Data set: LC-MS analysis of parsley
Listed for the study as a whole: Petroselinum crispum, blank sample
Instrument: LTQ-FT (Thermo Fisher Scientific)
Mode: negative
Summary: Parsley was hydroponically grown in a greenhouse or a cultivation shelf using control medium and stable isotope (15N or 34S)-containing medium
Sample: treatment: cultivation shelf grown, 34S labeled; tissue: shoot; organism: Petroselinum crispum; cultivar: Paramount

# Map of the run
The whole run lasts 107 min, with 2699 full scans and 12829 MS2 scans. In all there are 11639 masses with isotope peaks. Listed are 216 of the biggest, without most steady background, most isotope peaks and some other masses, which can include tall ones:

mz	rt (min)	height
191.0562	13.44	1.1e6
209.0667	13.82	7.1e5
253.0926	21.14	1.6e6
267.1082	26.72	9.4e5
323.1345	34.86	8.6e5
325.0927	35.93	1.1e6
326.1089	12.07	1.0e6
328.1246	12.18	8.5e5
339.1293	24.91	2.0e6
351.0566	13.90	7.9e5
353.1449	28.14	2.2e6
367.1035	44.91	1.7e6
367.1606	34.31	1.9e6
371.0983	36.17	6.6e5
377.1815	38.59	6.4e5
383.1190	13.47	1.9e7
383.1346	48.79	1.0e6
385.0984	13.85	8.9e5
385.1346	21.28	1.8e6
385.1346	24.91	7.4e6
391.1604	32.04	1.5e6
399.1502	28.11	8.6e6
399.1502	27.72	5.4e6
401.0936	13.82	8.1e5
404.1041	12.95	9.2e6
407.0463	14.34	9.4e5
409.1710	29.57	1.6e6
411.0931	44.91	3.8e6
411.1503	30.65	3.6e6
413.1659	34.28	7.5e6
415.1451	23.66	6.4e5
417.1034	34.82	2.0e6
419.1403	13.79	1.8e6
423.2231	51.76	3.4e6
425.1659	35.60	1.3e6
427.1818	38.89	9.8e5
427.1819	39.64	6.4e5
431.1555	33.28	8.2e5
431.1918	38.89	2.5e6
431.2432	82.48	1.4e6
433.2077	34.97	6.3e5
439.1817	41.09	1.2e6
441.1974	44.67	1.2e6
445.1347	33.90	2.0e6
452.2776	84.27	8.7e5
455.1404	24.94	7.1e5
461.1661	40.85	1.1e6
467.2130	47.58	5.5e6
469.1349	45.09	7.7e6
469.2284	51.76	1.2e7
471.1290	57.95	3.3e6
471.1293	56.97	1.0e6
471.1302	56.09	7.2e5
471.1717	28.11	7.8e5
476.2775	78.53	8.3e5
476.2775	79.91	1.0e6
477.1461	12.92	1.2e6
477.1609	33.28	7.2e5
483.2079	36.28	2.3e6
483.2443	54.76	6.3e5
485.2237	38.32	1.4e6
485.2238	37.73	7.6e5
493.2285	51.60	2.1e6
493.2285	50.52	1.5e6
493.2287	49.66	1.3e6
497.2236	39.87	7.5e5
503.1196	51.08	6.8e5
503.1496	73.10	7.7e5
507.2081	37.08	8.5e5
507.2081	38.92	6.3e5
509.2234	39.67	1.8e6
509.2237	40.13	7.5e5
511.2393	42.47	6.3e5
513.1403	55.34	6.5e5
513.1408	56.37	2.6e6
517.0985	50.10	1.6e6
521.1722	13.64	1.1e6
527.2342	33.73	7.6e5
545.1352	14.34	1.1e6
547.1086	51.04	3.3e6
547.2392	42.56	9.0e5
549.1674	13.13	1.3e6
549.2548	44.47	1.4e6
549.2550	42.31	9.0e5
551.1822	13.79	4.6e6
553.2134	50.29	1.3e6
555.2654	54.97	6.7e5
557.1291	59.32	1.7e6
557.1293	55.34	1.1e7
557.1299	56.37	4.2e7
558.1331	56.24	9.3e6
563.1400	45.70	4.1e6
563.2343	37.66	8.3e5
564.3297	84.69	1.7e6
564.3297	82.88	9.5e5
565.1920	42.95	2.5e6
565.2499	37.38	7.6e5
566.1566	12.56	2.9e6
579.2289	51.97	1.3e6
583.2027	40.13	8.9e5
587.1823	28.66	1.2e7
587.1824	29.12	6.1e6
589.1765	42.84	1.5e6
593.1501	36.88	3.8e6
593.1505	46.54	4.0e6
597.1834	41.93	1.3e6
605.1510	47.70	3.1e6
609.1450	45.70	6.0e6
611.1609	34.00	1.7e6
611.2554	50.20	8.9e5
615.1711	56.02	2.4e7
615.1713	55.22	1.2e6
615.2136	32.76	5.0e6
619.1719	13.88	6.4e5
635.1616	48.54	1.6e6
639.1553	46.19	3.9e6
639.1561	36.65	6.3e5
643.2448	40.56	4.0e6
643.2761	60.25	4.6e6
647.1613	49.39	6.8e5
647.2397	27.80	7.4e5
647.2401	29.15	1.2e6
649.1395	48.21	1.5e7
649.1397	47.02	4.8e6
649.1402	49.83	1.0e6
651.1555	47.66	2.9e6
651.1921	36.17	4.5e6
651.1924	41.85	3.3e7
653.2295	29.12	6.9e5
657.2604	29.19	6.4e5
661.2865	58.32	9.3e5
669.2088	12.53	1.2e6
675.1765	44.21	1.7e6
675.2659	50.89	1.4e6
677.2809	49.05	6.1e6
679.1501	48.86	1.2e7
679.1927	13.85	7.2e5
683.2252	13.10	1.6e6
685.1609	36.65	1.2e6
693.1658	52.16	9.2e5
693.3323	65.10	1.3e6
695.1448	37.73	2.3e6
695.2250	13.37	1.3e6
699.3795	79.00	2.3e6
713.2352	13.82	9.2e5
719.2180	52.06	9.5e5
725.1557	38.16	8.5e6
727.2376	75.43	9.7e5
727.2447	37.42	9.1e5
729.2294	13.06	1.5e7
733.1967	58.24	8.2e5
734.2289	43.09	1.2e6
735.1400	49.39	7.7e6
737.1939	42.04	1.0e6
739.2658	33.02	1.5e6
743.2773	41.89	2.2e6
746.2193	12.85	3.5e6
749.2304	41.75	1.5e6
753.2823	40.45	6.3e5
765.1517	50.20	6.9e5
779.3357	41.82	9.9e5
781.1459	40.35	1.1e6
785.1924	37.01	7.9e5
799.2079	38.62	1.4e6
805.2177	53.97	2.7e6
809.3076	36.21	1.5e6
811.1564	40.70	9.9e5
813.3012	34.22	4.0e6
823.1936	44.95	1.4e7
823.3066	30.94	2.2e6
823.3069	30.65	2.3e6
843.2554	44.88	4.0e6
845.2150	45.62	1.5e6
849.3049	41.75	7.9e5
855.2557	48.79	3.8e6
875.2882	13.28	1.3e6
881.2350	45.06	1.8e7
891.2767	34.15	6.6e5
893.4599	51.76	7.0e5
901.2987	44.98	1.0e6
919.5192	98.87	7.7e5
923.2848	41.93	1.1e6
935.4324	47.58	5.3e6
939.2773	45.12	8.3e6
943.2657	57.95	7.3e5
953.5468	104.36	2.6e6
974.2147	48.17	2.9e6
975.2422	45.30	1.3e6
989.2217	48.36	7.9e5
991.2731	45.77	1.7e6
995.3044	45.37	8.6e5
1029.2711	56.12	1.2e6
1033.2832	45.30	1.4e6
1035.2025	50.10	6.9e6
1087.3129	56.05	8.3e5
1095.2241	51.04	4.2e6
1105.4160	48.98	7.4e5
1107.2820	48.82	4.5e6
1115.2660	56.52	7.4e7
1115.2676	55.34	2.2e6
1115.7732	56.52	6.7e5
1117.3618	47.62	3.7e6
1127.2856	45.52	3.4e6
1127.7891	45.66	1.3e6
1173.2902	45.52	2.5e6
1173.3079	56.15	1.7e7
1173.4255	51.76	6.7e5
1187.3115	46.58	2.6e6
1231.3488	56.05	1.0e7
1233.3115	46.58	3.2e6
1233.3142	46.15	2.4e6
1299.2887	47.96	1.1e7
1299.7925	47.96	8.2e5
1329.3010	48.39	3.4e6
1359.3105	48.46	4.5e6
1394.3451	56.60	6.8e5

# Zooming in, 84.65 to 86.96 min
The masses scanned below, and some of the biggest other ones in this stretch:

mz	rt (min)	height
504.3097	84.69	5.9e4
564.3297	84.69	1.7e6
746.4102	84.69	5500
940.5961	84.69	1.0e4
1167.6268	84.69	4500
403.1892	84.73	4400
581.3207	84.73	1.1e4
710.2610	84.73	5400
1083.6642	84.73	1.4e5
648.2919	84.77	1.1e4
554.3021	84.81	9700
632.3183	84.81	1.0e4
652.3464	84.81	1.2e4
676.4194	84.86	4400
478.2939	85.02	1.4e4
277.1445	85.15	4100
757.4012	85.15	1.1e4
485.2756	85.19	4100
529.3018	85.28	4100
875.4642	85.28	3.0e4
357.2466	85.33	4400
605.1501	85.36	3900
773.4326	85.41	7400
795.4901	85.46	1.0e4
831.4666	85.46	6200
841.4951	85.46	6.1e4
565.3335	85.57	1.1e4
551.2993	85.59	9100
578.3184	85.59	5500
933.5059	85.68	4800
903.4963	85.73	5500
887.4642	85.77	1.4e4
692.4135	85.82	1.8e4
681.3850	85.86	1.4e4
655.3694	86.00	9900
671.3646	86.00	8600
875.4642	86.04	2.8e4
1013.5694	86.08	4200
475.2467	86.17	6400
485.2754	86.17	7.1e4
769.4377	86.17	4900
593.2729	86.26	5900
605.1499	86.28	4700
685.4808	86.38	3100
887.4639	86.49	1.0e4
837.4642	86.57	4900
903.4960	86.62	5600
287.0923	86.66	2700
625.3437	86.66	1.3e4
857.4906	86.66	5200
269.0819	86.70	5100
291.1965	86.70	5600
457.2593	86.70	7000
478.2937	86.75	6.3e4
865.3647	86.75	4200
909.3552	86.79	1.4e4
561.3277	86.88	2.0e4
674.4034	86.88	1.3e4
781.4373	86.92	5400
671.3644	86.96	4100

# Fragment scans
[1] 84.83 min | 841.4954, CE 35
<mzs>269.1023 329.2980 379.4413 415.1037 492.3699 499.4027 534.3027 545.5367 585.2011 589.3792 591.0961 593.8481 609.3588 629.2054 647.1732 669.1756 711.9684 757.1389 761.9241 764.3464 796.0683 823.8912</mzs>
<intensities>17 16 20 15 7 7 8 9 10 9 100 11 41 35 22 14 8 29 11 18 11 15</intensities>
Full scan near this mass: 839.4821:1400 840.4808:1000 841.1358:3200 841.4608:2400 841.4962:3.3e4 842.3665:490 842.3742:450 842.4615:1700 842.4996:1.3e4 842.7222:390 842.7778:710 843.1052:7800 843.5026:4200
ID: Best ion formula, uncertain: C44H73O15-. Some main peaks are unassigned, so the spectrum may be mixed.

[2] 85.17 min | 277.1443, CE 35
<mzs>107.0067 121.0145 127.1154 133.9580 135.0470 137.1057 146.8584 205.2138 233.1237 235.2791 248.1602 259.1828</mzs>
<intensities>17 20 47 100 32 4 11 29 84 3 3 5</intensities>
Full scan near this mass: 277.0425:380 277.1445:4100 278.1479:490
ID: Best ion formula, uncertain: C16H21O4-. Some main peaks are unassigned, so the spectrum may be mixed.

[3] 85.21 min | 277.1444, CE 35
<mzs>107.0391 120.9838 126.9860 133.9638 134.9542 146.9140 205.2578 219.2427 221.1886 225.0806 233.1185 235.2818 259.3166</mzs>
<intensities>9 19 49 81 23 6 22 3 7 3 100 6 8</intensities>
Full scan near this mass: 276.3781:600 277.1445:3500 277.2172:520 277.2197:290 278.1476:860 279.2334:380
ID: Best ion formula, uncertain: C16H21O4-. Some main peaks are unassigned, so the spectrum may be mixed.

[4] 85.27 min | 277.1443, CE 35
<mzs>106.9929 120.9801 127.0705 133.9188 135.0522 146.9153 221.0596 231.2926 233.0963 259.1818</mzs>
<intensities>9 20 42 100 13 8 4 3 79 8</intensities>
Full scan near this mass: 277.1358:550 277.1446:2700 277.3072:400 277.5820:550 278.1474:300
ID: Best ion formula, uncertain: C16H21O4-. This scan alone may not settle the call. Some main peaks are unassigned, so the spectrum may be mixed.

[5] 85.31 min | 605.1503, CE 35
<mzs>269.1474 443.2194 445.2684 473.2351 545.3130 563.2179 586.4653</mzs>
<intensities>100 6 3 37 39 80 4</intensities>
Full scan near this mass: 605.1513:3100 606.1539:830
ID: Composition C28H29O15-; not identified further. This scan alone may not settle the call. Some main peaks are unassigned, so the spectrum may be mixed.

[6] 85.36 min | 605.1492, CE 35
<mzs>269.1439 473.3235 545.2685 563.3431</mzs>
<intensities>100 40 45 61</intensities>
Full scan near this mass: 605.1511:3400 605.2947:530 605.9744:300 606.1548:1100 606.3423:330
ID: Composition C28H29O15-; not identified further. This scan alone may not settle the call. Some main peaks are unassigned, so the spectrum may be mixed.

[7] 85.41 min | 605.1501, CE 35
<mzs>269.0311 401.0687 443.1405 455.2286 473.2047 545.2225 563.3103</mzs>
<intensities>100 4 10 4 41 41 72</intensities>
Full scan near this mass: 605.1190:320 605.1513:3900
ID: Composition C28H29O15-; not identified further. This scan alone may not settle the call. Some main peaks are unassigned, so the spectrum may be mixed.

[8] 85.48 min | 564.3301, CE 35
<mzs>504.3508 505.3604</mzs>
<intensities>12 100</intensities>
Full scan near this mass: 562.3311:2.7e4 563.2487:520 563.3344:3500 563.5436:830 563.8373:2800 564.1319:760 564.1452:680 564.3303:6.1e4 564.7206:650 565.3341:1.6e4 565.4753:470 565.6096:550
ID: Best ion formula, uncertain: C27H51NO9P-. This scan alone may not settle the call.

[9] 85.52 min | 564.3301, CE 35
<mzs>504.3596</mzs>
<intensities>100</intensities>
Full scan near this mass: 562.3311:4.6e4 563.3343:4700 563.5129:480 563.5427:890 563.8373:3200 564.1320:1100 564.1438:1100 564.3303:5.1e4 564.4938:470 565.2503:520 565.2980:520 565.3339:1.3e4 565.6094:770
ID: Best ion formula, uncertain: C27H51NO9P-. This scan alone may not settle the call. Some main peaks are unassigned, so the spectrum may be mixed.

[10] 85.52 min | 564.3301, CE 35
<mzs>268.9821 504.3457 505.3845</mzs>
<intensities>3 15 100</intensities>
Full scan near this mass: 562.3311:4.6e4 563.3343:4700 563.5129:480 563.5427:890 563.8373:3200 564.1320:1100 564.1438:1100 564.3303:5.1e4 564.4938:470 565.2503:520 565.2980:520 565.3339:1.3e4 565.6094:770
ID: Best ion formula, uncertain: C27H51NO9P-. This scan alone may not settle the call. Some main peaks are unassigned, so the spectrum may be mixed.

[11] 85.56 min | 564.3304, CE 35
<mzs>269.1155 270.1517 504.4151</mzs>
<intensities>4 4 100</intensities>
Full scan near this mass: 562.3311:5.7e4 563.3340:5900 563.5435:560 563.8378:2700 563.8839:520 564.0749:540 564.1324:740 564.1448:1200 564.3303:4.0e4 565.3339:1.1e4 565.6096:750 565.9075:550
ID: Best ion formula, uncertain: C27H51NO9P-. Some main peaks are unassigned, so the spectrum may be mixed.

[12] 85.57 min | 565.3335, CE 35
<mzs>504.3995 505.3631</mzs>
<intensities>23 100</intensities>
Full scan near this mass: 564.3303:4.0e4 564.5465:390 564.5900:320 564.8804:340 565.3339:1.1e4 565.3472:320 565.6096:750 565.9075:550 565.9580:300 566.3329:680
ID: Best ion formula, uncertain: C27H51NO9P-. What was isolated is the M+1 isotope of that ion.

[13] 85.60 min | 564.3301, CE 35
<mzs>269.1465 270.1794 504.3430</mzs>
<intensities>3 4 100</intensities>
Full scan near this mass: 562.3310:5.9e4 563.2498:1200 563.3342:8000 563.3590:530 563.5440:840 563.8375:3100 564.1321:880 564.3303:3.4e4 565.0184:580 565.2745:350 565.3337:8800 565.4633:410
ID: Best ion formula, uncertain: C27H51NO9P-. This scan alone may not settle the call.

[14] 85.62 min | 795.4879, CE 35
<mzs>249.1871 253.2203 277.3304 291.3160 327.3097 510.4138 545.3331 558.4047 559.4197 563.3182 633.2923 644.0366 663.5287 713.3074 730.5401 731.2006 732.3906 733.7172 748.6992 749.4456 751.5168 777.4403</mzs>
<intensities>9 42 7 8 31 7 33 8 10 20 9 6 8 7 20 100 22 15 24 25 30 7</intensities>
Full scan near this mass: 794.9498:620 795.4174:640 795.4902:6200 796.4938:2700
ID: This mass peaks at the same time as that of scan 1, and the two masses fit one molecule, C43H72O13, as [M+HCOO]- there and [M-H]- here. So this ion is probably C43H71O13-.

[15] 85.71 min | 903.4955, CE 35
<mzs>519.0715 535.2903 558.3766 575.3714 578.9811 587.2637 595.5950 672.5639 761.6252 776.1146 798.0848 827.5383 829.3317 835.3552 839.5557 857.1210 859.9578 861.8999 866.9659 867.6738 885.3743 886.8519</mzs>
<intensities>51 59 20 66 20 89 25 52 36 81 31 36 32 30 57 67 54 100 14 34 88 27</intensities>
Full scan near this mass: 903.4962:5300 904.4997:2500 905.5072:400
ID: Best ion formula, uncertain: C45H75O18-. Some main peaks are unassigned, so the spectrum may be mixed.

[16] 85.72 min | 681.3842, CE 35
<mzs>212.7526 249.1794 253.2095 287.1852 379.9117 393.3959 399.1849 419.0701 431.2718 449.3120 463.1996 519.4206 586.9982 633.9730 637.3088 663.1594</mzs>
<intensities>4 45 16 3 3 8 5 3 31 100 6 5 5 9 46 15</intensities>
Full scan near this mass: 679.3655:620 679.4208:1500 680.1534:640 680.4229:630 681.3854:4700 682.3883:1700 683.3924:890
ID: Best ion formula, uncertain: C36H57O12-. Some main peaks are unassigned, so the spectrum may be mixed.

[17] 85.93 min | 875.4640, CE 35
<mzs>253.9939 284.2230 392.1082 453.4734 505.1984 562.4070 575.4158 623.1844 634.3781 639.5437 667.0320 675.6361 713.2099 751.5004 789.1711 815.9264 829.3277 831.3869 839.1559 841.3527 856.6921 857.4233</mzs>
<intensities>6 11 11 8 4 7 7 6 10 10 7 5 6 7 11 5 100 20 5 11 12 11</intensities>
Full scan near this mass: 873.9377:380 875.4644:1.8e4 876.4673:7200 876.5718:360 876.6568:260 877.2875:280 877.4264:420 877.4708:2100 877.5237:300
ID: Best ion formula, uncertain: C43H71O18-. Some main peaks are unassigned, so the spectrum may be mixed.

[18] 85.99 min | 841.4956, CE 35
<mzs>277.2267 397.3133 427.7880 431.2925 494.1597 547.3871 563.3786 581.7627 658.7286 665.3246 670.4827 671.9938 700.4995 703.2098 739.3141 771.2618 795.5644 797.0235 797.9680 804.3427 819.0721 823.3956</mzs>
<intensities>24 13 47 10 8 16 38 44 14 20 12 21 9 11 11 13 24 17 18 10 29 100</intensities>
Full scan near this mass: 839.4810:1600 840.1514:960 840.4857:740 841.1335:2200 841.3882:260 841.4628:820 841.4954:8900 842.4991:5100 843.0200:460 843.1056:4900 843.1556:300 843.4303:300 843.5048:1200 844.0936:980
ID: Best ion formula, uncertain: C44H73O15-. This scan alone may not settle the call. Some main peaks are unassigned, so the spectrum may be mixed.

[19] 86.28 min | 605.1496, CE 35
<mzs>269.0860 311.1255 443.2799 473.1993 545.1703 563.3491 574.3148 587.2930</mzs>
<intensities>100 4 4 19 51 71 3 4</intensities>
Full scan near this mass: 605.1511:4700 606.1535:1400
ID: Composition C28H29O15-; not identified further. This scan alone may not settle the call.

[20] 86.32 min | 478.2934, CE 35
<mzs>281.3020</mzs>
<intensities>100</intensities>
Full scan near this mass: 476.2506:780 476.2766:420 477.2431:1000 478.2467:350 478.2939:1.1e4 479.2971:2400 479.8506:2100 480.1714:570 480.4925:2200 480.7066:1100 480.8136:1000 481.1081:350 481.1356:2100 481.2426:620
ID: Best ion formula, uncertain: C23H45NO7P-. This scan alone may not settle the call. Some main peaks are unassigned, so the spectrum may be mixed.

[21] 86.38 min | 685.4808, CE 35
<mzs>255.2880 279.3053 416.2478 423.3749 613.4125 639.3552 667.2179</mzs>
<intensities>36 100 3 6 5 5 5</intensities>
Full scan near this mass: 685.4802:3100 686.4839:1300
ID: Best ion formula, uncertain: C38H70O8P-. This scan alone may not settle the call. Confidence 0.78.
Assigned peaks:
- 279.3053 C20H39-

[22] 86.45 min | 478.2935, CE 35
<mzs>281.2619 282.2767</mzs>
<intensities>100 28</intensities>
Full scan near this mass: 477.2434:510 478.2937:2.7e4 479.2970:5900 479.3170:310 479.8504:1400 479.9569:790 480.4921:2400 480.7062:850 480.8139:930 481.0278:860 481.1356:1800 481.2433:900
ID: Best ion formula, uncertain: C23H45NO7P-. This scan alone may not settle the call.

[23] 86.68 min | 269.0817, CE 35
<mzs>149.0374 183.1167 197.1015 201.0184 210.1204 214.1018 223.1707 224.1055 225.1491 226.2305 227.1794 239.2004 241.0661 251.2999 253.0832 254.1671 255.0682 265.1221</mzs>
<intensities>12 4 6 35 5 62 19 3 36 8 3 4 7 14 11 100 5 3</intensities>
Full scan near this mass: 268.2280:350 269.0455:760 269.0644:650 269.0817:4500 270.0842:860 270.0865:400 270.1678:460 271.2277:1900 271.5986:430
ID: Best ion formula, uncertain: C16H13O4-. Some main peaks are unassigned, so the spectrum may be mixed.

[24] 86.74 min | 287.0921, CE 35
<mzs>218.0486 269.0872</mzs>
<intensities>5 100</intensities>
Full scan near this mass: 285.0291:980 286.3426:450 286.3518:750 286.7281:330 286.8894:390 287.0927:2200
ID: Best ion formula, uncertain: C16H15O5-. Another ion of the same compound would help confirm this. Some main peaks are unassigned, so the spectrum may be mixed.

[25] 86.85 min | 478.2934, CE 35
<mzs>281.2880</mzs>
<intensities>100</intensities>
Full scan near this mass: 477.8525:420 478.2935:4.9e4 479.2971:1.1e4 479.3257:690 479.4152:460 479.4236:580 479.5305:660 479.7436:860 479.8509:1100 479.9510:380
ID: Best ion formula, uncertain: C23H45NO7P-. This scan alone may not settle the call.

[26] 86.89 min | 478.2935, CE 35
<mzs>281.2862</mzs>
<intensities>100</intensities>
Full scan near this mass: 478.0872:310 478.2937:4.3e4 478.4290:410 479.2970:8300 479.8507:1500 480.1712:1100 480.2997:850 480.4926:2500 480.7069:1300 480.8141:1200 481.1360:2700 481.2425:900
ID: A weak lead: LPE 18:1, C23H46NO7P, [M-H]-. This scan alone may not settle the call. Confidence 0.61.
Assigned peaks:
- 281.2862 C19H37O-

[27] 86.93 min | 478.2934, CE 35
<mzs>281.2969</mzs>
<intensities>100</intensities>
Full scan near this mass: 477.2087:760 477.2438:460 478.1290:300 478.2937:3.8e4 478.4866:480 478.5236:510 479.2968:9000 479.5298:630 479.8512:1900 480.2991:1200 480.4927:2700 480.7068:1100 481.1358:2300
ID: Best ion formula, uncertain: C23H45NO7P-. This scan alone may not settle the call.

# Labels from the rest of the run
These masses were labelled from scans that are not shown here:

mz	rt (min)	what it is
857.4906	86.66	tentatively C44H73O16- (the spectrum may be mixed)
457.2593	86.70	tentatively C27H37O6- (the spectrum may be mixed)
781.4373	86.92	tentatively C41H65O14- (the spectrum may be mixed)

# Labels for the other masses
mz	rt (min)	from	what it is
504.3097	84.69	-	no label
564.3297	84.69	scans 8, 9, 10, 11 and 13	tentatively C27H51NO9P-
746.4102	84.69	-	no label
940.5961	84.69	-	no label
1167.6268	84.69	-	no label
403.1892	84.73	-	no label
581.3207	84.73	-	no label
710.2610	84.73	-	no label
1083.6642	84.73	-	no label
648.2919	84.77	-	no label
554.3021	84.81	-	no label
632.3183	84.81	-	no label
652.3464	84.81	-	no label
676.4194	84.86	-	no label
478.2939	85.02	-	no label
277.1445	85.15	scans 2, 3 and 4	tentatively C16H21O4- (the spectrum may be mixed)
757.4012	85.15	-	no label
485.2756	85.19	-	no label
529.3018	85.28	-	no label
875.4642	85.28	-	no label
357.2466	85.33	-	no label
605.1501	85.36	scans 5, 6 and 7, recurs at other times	probably C28H29O15- (the spectrum may be mixed) (perhaps background, or a peak's tail)
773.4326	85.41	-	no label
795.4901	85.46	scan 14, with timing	probably [M-H]- of the molecule that gives 841.4951 (tentatively C43H72O13)
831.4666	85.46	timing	probably [M+Cl]- of the molecule that gives 841.4951 (tentatively C43H72O13)
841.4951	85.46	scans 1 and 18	tentatively C44H73O15- (the spectrum may be mixed), which with 795.4901 and 831.4666 fits [M+HCOO]- of C43H72O13
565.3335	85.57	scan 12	perhaps an isotope peak of C27H51NO9P-
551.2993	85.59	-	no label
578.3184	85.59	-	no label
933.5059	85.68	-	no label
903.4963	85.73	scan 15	tentatively C45H75O18- (the spectrum may be mixed)
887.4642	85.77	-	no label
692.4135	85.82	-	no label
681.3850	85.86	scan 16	tentatively C36H57O12- (the spectrum may be mixed)
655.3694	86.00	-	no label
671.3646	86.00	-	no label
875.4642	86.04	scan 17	tentatively C43H71O18- (the spectrum may be mixed)
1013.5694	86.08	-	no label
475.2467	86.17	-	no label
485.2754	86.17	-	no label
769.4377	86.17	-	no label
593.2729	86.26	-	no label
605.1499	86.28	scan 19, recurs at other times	probably C28H29O15- (perhaps background, or a peak's tail)
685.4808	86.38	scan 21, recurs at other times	tentatively C38H70O8P- (perhaps background, or a peak's tail)
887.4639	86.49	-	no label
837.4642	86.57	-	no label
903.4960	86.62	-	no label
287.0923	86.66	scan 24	tentatively C16H15O5- (the spectrum may be mixed)
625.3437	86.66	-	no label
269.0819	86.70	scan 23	tentatively C16H13O4- (the spectrum may be mixed)
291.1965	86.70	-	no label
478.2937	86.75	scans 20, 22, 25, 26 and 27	tentatively LPE 18:1, C23H46NO7P [M-H]-
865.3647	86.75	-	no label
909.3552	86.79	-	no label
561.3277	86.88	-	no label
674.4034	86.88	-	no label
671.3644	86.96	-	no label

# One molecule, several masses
- At 85.46 min, 3 masses probably come from one molecule, C43H72O13: 841.4951 [M+HCOO]-, 795.4901 [M-H]- and 831.4666 [M+Cl]-.